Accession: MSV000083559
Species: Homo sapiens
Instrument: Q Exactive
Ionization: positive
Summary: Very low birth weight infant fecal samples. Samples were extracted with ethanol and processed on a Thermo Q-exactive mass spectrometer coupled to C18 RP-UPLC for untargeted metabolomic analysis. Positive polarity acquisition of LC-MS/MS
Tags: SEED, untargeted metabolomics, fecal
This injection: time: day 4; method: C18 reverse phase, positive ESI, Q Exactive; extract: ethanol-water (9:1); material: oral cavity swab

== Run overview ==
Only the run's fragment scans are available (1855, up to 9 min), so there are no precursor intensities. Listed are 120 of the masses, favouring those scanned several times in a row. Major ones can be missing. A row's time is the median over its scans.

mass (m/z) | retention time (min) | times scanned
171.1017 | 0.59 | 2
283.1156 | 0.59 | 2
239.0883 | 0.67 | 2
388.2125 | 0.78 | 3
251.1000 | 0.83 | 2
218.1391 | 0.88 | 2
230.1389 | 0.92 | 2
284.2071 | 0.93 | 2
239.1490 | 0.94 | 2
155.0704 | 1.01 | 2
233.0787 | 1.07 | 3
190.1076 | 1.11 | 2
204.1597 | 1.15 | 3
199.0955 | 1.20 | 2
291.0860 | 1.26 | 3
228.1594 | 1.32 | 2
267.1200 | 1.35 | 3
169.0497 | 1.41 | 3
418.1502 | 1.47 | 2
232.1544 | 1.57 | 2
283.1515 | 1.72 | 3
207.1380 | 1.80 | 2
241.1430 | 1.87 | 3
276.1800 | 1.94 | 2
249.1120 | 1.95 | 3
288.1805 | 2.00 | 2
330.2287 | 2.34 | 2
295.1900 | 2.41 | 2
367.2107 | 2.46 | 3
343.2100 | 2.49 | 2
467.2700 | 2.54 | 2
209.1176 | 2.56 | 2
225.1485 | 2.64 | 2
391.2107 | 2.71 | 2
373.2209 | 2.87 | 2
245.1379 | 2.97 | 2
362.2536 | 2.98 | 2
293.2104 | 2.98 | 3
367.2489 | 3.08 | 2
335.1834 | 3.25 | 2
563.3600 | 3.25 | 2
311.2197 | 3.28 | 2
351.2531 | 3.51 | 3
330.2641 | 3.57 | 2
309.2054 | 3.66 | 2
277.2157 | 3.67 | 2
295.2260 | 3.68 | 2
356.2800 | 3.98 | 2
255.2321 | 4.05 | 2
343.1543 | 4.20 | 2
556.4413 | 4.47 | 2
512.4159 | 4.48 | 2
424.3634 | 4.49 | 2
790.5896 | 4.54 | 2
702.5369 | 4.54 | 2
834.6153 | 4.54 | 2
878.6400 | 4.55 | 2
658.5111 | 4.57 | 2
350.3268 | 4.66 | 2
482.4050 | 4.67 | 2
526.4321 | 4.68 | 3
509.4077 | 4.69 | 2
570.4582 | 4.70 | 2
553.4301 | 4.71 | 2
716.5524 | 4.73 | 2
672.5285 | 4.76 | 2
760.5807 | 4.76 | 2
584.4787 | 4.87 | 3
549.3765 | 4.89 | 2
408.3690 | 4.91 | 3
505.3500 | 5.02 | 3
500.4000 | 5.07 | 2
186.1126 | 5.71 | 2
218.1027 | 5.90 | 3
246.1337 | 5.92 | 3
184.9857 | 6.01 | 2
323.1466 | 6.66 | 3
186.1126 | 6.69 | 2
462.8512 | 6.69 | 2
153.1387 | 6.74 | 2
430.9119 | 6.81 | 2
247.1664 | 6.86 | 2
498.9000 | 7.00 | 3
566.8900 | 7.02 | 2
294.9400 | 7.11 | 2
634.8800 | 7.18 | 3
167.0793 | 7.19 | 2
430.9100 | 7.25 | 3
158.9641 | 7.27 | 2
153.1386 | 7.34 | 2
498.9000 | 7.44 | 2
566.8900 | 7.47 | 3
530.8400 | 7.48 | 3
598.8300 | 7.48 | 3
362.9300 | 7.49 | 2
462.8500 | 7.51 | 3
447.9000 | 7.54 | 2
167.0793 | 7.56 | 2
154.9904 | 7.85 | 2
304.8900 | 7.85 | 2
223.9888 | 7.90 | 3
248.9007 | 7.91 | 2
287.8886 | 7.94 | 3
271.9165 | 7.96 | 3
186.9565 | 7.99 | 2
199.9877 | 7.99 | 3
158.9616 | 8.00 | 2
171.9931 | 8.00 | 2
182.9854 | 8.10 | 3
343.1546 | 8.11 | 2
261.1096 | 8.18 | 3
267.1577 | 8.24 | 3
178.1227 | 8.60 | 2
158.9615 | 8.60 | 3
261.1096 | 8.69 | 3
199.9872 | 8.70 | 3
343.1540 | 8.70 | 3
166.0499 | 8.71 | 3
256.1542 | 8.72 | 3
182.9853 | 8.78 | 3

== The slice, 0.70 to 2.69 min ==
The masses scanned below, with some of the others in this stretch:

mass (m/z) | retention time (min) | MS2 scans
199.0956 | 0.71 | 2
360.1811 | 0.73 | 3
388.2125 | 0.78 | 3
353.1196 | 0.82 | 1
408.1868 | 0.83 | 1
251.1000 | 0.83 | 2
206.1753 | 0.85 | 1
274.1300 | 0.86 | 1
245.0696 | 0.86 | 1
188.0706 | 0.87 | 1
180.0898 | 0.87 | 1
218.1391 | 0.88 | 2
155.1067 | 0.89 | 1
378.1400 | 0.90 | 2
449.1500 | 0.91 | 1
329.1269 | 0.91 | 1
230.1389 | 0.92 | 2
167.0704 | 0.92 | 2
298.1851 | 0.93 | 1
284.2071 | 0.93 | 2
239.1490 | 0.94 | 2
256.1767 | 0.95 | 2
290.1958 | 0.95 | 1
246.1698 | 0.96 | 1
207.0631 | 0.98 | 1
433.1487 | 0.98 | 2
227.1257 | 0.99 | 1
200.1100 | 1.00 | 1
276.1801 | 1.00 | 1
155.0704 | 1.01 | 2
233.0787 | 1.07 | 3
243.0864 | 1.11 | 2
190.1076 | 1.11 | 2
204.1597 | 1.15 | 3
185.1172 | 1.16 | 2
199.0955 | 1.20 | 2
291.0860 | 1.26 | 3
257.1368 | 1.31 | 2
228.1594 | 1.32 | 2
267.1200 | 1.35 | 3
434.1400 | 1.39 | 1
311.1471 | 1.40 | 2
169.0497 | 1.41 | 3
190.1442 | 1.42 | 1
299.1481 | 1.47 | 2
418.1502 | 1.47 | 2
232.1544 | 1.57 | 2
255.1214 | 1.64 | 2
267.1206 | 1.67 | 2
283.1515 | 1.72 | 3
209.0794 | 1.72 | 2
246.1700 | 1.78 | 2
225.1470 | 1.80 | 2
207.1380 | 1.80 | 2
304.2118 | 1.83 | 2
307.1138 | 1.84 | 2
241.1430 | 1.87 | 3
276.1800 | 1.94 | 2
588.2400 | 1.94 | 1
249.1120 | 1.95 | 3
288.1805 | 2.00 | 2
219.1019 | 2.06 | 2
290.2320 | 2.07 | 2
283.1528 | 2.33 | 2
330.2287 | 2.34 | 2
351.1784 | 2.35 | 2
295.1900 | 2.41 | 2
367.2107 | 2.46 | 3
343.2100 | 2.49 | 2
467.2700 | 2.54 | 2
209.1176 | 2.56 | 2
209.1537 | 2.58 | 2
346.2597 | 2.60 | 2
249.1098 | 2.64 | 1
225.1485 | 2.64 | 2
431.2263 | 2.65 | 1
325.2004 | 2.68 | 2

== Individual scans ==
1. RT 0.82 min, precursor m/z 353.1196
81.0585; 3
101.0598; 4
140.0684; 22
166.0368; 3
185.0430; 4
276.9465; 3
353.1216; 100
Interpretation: Tentative composition C15H22NaO8+. A better scan would help confirm this.

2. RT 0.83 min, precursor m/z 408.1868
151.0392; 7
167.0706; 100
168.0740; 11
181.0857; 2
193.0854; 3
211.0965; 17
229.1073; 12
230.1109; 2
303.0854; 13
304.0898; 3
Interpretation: [M+NH4]+ of C17H26O10; a weak lead is COc1cc(CC(O)CO)cc(OC)c1OC1OC(CO)C(O)C(O)C1O or something close to it. Confidence 0.52.
Peak assignments:
m/z 151.0392 C8H7O3+
m/z 167.0706 C9H11O3+
m/z 211.0965 C11H15O4+
m/z 229.1073 C11H17O5+

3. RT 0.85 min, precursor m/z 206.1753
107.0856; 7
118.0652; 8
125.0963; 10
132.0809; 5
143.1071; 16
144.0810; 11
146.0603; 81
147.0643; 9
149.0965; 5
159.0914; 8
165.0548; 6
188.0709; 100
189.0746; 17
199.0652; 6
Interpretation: Tentative composition C10H24NO3+. A better scan would help confirm this. Much of the strong signal is not assigned to this ion.

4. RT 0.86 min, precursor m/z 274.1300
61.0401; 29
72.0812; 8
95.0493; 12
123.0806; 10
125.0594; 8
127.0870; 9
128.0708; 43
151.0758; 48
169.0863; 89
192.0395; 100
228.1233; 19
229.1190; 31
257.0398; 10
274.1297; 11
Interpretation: Fragments with one fitting formula: 128.0708 C6H10NO2+, 127.0870 C6H11N2O+, 95.0493 C6H7O+, 72.0812 C4H10N+. Formula: undetermined. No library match.

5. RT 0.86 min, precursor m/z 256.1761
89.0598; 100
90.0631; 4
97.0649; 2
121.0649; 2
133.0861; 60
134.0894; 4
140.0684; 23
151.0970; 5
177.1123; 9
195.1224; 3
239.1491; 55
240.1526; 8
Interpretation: [M+NH4]+ of C10H22O6, probably pentaethylene glycol, OCCOCCOCCOCCOCCO. Confidence 0.90. Likely class: Organooxygen compounds.
Peak assignments:
m/z 89.0598 C4H9O2+ (piece *CCOCCO)
m/z 133.0861 C6H13O3+ (piece *CCOCCOCCO)
m/z 151.0970 C6H15O4+ (piece *OCCOCCOCCO)
m/z 177.1123 C8H17O4+ (piece *CCOCCOCCOCCO)
m/z 239.1491 C10H23O6+ (NH3 lost)
Candidates for C10H22O6 [M+NH4]+, with the chance of each:
0.90 pentaethylene glycol, OCCOCCOCCOCCOCCO
0.10 other

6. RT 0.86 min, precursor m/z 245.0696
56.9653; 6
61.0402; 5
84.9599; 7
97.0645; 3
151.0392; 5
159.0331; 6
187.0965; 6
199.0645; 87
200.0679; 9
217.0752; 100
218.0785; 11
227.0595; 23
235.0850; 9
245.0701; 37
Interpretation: Reads as metal adduct ion. Confidence 0.85.

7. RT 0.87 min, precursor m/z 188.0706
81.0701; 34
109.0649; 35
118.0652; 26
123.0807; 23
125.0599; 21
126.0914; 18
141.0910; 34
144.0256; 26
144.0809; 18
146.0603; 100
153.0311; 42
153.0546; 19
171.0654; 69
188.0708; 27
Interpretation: Tentative composition C11H10NO2+.

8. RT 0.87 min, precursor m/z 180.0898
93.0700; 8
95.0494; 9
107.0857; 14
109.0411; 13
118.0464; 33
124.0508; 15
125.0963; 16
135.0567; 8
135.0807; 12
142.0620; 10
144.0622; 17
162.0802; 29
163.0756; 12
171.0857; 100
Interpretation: Precursor loses H2O to 162.0802. Fragments with one fitting formula: 135.0807 C9H11O+, 107.0857 C8H11+. Formula: undetermined. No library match.

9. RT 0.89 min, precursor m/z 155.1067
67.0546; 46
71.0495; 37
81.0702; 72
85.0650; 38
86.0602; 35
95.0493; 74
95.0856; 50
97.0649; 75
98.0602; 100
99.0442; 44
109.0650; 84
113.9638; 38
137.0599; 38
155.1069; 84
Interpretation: Ion C9H15O2+, likely [M+H]+ of C9H14O2; structure open. Confidence 0.94.
Peak assignments:
m/z 67.0546 C5H7+ (C4H8O2 lost)
m/z 71.0495 C4H7O+ (C5H8O lost)
m/z 81.0702 C6H9+ (C3H6O2 lost)
m/z 85.0650 C5H9O+ (C4H6O lost)
m/z 95.0493 C6H7O+ (C3H8O lost)
m/z 95.0856 C7H11+ (C2H4O2 lost)
m/z 97.0649 C6H9O+ (C3H6O lost)
m/z 99.0442 C5H7O2+ (C4H8 lost)
m/z 109.0650 C7H9O+ (C2H6O lost)
m/z 155.1069 C9H15O2+ precursor

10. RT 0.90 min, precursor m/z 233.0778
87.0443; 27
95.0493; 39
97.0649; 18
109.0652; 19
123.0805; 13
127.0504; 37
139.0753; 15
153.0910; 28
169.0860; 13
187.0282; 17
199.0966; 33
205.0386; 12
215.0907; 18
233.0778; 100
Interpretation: Tentative composition C11H14NaO4+. A better scan would help confirm this. Confidence 0.85.
Peak assignments:
m/z 87.0443 C4H7O2+
m/z 95.0493 C6H7O+
m/z 97.0649 C6H9O+
m/z 109.0652 C7H9O+
m/z 139.0753 C8H11O2+ (C3H3NaO2 lost)
m/z 153.0910 C9H13O2+ (C2HNaO2 lost)
m/z 169.0860 C9H13O3+ (C2HNaO lost)
m/z 233.0778 C11H14NaO4+ precursor

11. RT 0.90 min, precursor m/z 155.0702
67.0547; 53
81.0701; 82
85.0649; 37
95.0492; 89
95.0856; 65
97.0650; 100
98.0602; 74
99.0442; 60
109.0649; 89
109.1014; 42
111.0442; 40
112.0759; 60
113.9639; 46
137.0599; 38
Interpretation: Ion C8H11O3+, likely [M+H]+ of C8H10O3; structure open. Confidence 0.75.
Peak assignments:
m/z 67.0547 C5H7+ (C3H4O3 lost)
m/z 81.0701 C6H9+ (C2H2O3 lost)
m/z 85.0649 C5H9O+ (C3H2O2 lost)
m/z 95.0492 C6H7O+ (C2H4O2 lost)
m/z 97.0650 C6H9O+ (C2H2O2 lost)
m/z 99.0442 C5H7O2+ (C3H4O lost)
m/z 109.0649 C7H9O+ (CH2O2 lost)
m/z 111.0442 C6H7O2+ (C2H4O lost)
m/z 137.0599 C8H9O2+ (H2O lost)

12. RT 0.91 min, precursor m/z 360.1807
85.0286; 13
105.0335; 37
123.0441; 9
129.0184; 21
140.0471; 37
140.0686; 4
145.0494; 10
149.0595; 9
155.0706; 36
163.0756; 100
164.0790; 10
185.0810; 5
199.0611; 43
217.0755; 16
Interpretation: Tentative composition C20H26NO5+. Confidence 0.81.
Peak assignments:
m/z 85.0286 C4H5O2+
m/z 105.0335 C7H5O+
m/z 123.0441 C7H7O2+
m/z 129.0184 C5H5O4+
m/z 140.0471 C7H8O3+•
m/z 145.0494 C6H9O4+
m/z 149.0595 C9H9O2+
m/z 155.0706 C8H11O3+
m/z 163.0756 C10H11O2+
m/z 185.0810 C9H13O4+
m/z 199.0611 C9H11O5+
Candidates for C20H22O5 [M+NH4]+, with the chance of each:
0.31 Di(propylene glycol) dibenzoate, CC(COCC(C)OC(=O)c1ccccc1)OC(=O)c1ccccc1
0.10 2-(2-benzoyloxypropoxy)propyl benzoate, CC(COC(=O)c1ccccc1)OCC(C)OC(=O)c1ccccc1
0.09 3-(3-benzoyloxypropoxy)propyl benzoate, O=C(OCCCOCCCOC(=O)c1ccccc1)c1ccccc1
0.04 2-(1-benzoyloxypropan-2-yloxy)propyl benzoate, CC(COC(=O)c1ccccc1)OC(C)COC(=O)c1ccccc1
0.46 other

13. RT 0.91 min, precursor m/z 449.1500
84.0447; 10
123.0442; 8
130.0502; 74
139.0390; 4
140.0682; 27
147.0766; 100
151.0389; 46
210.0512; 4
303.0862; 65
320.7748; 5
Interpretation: Fragments with one fitting formula: 147.0766 C5H11N2O3+, 130.0502 C5H8NO3+, 123.0442 C7H7O2+, 84.0447 C4H6NO+. Formula: undetermined. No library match.

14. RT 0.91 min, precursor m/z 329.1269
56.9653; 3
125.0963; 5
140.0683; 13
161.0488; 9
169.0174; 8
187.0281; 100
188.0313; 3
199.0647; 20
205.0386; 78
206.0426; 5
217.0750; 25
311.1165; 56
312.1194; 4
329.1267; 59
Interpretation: Precursor loses H2O to 311.1165. Ranked ion formulas (unconfirmed): C12H27O6P2+, score 0.40. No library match.

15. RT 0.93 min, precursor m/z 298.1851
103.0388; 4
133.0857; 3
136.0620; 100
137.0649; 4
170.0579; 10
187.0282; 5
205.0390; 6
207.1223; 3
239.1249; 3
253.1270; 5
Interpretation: Tentative composition C12H28NO7+. A better scan would help confirm this. Much of the strong signal is not assigned to this ion.

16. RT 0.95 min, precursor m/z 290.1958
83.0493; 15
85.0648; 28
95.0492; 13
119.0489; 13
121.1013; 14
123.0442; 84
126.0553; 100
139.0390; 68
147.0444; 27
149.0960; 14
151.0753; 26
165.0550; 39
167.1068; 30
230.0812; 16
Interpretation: Tentative composition C14H28NO5+. A better scan would help confirm this. Confidence 0.89.
Peak assignments:
m/z 83.0493 C5H7O+
m/z 85.0648 C5H9O+
m/z 95.0492 C6H7O+
m/z 119.0489 C8H7O+
m/z 123.0442 C7H7O2+
m/z 139.0390 C7H7O3+
m/z 147.0444 C9H7O2+
m/z 149.0960 C10H13O+
m/z 151.0753 C9H11O2+

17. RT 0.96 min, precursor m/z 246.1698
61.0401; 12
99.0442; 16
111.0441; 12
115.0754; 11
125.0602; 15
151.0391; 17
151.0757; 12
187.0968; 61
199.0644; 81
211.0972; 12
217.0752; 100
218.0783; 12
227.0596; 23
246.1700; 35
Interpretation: Ion C12H24NO4+, likely [M]+ of C12H24NO4; structure open. Much of the strong signal is not assigned to this ion.

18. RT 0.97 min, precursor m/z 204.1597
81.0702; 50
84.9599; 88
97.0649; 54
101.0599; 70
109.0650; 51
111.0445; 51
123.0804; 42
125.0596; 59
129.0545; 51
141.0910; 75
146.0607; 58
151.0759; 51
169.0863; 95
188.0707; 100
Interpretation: Ion C10H22NO3+, likely [M+NH4]+ of C10H18O3; structure open. Much of the strong signal is not assigned to this ion.

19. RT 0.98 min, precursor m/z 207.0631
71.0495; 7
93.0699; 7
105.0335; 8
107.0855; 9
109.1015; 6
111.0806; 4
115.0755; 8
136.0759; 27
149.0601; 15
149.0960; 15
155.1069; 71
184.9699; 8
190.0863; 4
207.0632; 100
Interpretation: Tentative composition C9H12NaO4+.

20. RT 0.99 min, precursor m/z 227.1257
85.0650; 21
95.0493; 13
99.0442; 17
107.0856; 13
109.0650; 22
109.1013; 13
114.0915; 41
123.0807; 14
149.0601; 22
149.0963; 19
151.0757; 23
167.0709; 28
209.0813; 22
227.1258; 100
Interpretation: Fragments with one fitting formula: 85.0650 C5H9O+. Formula: undetermined. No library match.

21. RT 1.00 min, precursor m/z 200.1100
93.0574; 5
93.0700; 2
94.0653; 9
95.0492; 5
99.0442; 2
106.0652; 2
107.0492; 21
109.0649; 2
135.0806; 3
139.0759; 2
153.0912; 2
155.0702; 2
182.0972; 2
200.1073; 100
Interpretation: Ranked ion formulas (unconfirmed): C10H18NOS+, score 0.79. Assuming C10H18NOS+: fragments: 135.0806 C9H11O+, 109.0649 C7H9O+, 107.0492 C7H7O+, 106.0652 C7H8N+, 95.0492 C6H7O+, 94.0653 C6H8N+, 93.0700 C7H9+. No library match.

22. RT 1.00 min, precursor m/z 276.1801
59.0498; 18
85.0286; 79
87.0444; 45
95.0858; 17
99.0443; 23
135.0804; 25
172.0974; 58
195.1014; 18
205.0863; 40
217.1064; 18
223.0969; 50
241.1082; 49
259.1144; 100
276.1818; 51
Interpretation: Ion C13H26NO5+, likely [M+H]+ of C13H25NO5; structure open. A better scan would help confirm this. Confidence 0.71.
Peak assignments:
m/z 59.0498 C3H7O+
m/z 85.0286 C4H5O2+
m/z 87.0444 C4H7O2+
m/z 95.0858 C7H11+
m/z 99.0443 C5H7O2+
m/z 135.0804 C9H11O+
m/z 172.0974 C8H14NO3+
m/z 195.1014 C11H15O3+
m/z 217.1064 C10H17O5+ (C3H9N lost)
m/z 276.1818 C13H26NO5+ precursor

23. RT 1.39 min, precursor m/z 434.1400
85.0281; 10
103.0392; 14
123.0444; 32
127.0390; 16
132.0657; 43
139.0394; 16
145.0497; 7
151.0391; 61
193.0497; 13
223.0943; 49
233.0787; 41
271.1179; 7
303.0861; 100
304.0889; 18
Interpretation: Fragments with one fitting formula: 139.0394 C7H7O3+, 132.0657 C5H10NO3+, 123.0444 C7H7O2+, 103.0392 C4H7O3+, 85.0281 C4H5O2+. Ranked ion formulas (unconfirmed): C16H24N3O11+, score 0.38. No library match.

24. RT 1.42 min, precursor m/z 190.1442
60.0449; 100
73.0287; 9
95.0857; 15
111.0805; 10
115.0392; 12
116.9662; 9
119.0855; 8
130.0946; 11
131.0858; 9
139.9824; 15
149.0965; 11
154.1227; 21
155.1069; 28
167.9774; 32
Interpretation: Ion C9H20NO3+, likely [M+H]+ of C9H19NO3; structure open. Confidence 0.71.
Peak assignments:
m/z 60.0449 C2H6NO+
m/z 73.0287 C3H5O2+
m/z 95.0857 C7H11+
m/z 111.0805 C7H11O+
m/z 119.0855 C9H11+
m/z 154.1227 C9H16NO+ (2 H2O lost)
m/z 155.1069 C9H15O2+ (H2O + NH3 lost)

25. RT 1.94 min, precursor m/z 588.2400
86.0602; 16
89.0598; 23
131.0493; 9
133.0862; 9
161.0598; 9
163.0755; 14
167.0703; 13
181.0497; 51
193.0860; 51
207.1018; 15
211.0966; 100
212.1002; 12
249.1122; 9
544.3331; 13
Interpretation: Fragments with one fitting formula: 133.0862 C6H13O3+, 89.0598 C4H9O2+, 86.0602 C4H8NO+. Often a marker: 89.0598 (polyethylene glycol unit); isomers are possible. Formula: undetermined. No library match.

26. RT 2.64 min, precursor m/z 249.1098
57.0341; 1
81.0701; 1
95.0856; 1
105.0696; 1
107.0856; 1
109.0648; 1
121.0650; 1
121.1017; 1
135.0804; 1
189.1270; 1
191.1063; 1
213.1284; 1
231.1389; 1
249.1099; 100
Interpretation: Tentative composition C12H18NaO4+. Confidence 0.74.
Peak assignments:
m/z 57.0341 C3H5O+
m/z 81.0701 C6H9+
m/z 95.0856 C7H11+
m/z 105.0696 C8H9+
m/z 107.0856 C8H11+
m/z 109.0648 C7H9O+
m/z 121.0650 C8H9O+
m/z 135.0804 C9H11O+
m/z 191.1063 C12H15O2+
m/z 249.1099 C12H18NaO4+ precursor

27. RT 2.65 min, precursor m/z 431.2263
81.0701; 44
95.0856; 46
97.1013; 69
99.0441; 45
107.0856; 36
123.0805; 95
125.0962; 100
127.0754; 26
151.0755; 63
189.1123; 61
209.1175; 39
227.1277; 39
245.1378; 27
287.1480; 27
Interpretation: Tentative composition C21H35O9+.
Peak assignments:
m/z 81.0701 C6H9+
m/z 95.0856 C7H11+
m/z 97.1013 C7H13+
m/z 99.0441 C5H7O2+
m/z 107.0856 C8H11+
m/z 127.0754 C7H11O2+
m/z 151.0755 C9H11O2+
m/z 189.1123 C9H17O4+
m/z 209.1175 C12H17O3+
m/z 227.1277 C12H19O4+
m/z 245.1378 C12H21O5+
m/z 287.1480 C14H23O6+

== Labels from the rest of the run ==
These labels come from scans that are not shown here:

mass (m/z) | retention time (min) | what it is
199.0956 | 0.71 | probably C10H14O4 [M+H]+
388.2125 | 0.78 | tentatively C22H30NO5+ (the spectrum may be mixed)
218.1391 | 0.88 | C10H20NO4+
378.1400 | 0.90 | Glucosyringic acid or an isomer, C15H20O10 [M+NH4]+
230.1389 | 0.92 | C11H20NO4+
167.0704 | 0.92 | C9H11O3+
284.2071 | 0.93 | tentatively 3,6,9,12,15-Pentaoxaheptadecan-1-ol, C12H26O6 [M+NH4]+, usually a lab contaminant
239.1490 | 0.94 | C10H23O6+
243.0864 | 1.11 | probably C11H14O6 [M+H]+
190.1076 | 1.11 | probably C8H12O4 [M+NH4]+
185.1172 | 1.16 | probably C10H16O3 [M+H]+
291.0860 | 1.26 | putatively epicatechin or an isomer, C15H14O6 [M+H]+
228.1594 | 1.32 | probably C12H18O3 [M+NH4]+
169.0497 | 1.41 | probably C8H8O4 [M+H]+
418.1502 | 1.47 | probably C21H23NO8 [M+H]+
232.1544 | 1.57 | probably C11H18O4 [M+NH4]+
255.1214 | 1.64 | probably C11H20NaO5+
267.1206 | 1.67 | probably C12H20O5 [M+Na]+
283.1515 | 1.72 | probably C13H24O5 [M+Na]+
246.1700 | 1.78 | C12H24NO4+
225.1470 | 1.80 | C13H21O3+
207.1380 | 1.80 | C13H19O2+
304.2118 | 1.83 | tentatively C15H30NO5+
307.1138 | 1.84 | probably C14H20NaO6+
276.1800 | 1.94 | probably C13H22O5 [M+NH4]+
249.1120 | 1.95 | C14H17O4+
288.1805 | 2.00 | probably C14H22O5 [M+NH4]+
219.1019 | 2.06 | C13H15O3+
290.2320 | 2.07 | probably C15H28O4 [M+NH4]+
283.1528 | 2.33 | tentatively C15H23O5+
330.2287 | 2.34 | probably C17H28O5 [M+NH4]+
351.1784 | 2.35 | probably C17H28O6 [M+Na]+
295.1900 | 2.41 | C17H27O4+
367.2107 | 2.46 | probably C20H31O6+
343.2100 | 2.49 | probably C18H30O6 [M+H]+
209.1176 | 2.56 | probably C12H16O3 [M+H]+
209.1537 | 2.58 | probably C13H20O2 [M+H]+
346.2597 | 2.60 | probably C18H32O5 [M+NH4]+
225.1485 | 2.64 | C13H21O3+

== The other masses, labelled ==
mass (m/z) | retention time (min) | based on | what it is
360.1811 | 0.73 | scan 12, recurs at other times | tentatively C20H26NO5+ (perhaps background, or a peak's tail)
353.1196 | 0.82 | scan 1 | tentatively C15H22NaO8+
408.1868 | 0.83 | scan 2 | tentatively COc1cc(CC(O)CO)cc(OC)c1OC1OC(CO)C(O)C(O)C1O or an isomer, C17H26O10 [M+NH4]+
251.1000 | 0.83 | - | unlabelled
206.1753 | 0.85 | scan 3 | tentatively C10H24NO3+ (the spectrum may be mixed)
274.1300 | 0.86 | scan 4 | unlabelled
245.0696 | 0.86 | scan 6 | probably a metal adduct ion
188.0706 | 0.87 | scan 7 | tentatively C11H10NO2+
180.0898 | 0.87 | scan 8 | unlabelled
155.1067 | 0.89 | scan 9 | probably C9H14O2 [M+H]+
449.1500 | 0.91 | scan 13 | unlabelled
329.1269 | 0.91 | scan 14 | unlabelled
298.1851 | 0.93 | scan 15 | tentatively C12H28NO7+ (the spectrum may be mixed)
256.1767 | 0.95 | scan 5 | likely pentaethylene glycol, C10H22O6 [M+NH4]+, usually a lab contaminant
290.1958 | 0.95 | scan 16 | tentatively C14H28NO5+
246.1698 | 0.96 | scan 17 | probably C12H24NO4 [M]+ (the spectrum may be mixed)
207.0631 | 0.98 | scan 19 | tentatively C9H12NaO4+
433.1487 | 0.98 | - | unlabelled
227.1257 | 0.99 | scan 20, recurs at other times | unlabelled (perhaps background, or a peak's tail)
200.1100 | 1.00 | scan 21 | unlabelled
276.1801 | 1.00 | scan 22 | probably C13H25NO5 [M+H]+
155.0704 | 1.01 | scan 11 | probably C8H10O3 [M+H]+
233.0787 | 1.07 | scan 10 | tentatively C11H14NaO4+
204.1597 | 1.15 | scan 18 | probably C10H18O3 [M+NH4]+ (the spectrum may be mixed)
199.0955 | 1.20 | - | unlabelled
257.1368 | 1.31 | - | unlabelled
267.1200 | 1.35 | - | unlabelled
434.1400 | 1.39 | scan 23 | unlabelled
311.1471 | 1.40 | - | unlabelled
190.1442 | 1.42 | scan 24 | probably C9H19NO3 [M+H]+
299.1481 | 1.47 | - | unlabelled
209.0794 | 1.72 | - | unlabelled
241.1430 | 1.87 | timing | probably [M+H-H2O]+ of the molecule that gives 276.1800 (C13H22O5)
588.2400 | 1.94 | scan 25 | unlabelled
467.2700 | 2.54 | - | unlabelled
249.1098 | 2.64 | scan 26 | tentatively C12H18NaO4+
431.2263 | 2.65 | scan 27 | tentatively C21H35O9+
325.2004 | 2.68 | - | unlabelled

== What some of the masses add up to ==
- At 1.94 min, 2 masses probably come from one molecule, C13H22O5: 276.1800 [M+NH4]+ and 241.1430 [M+H-H2O]+.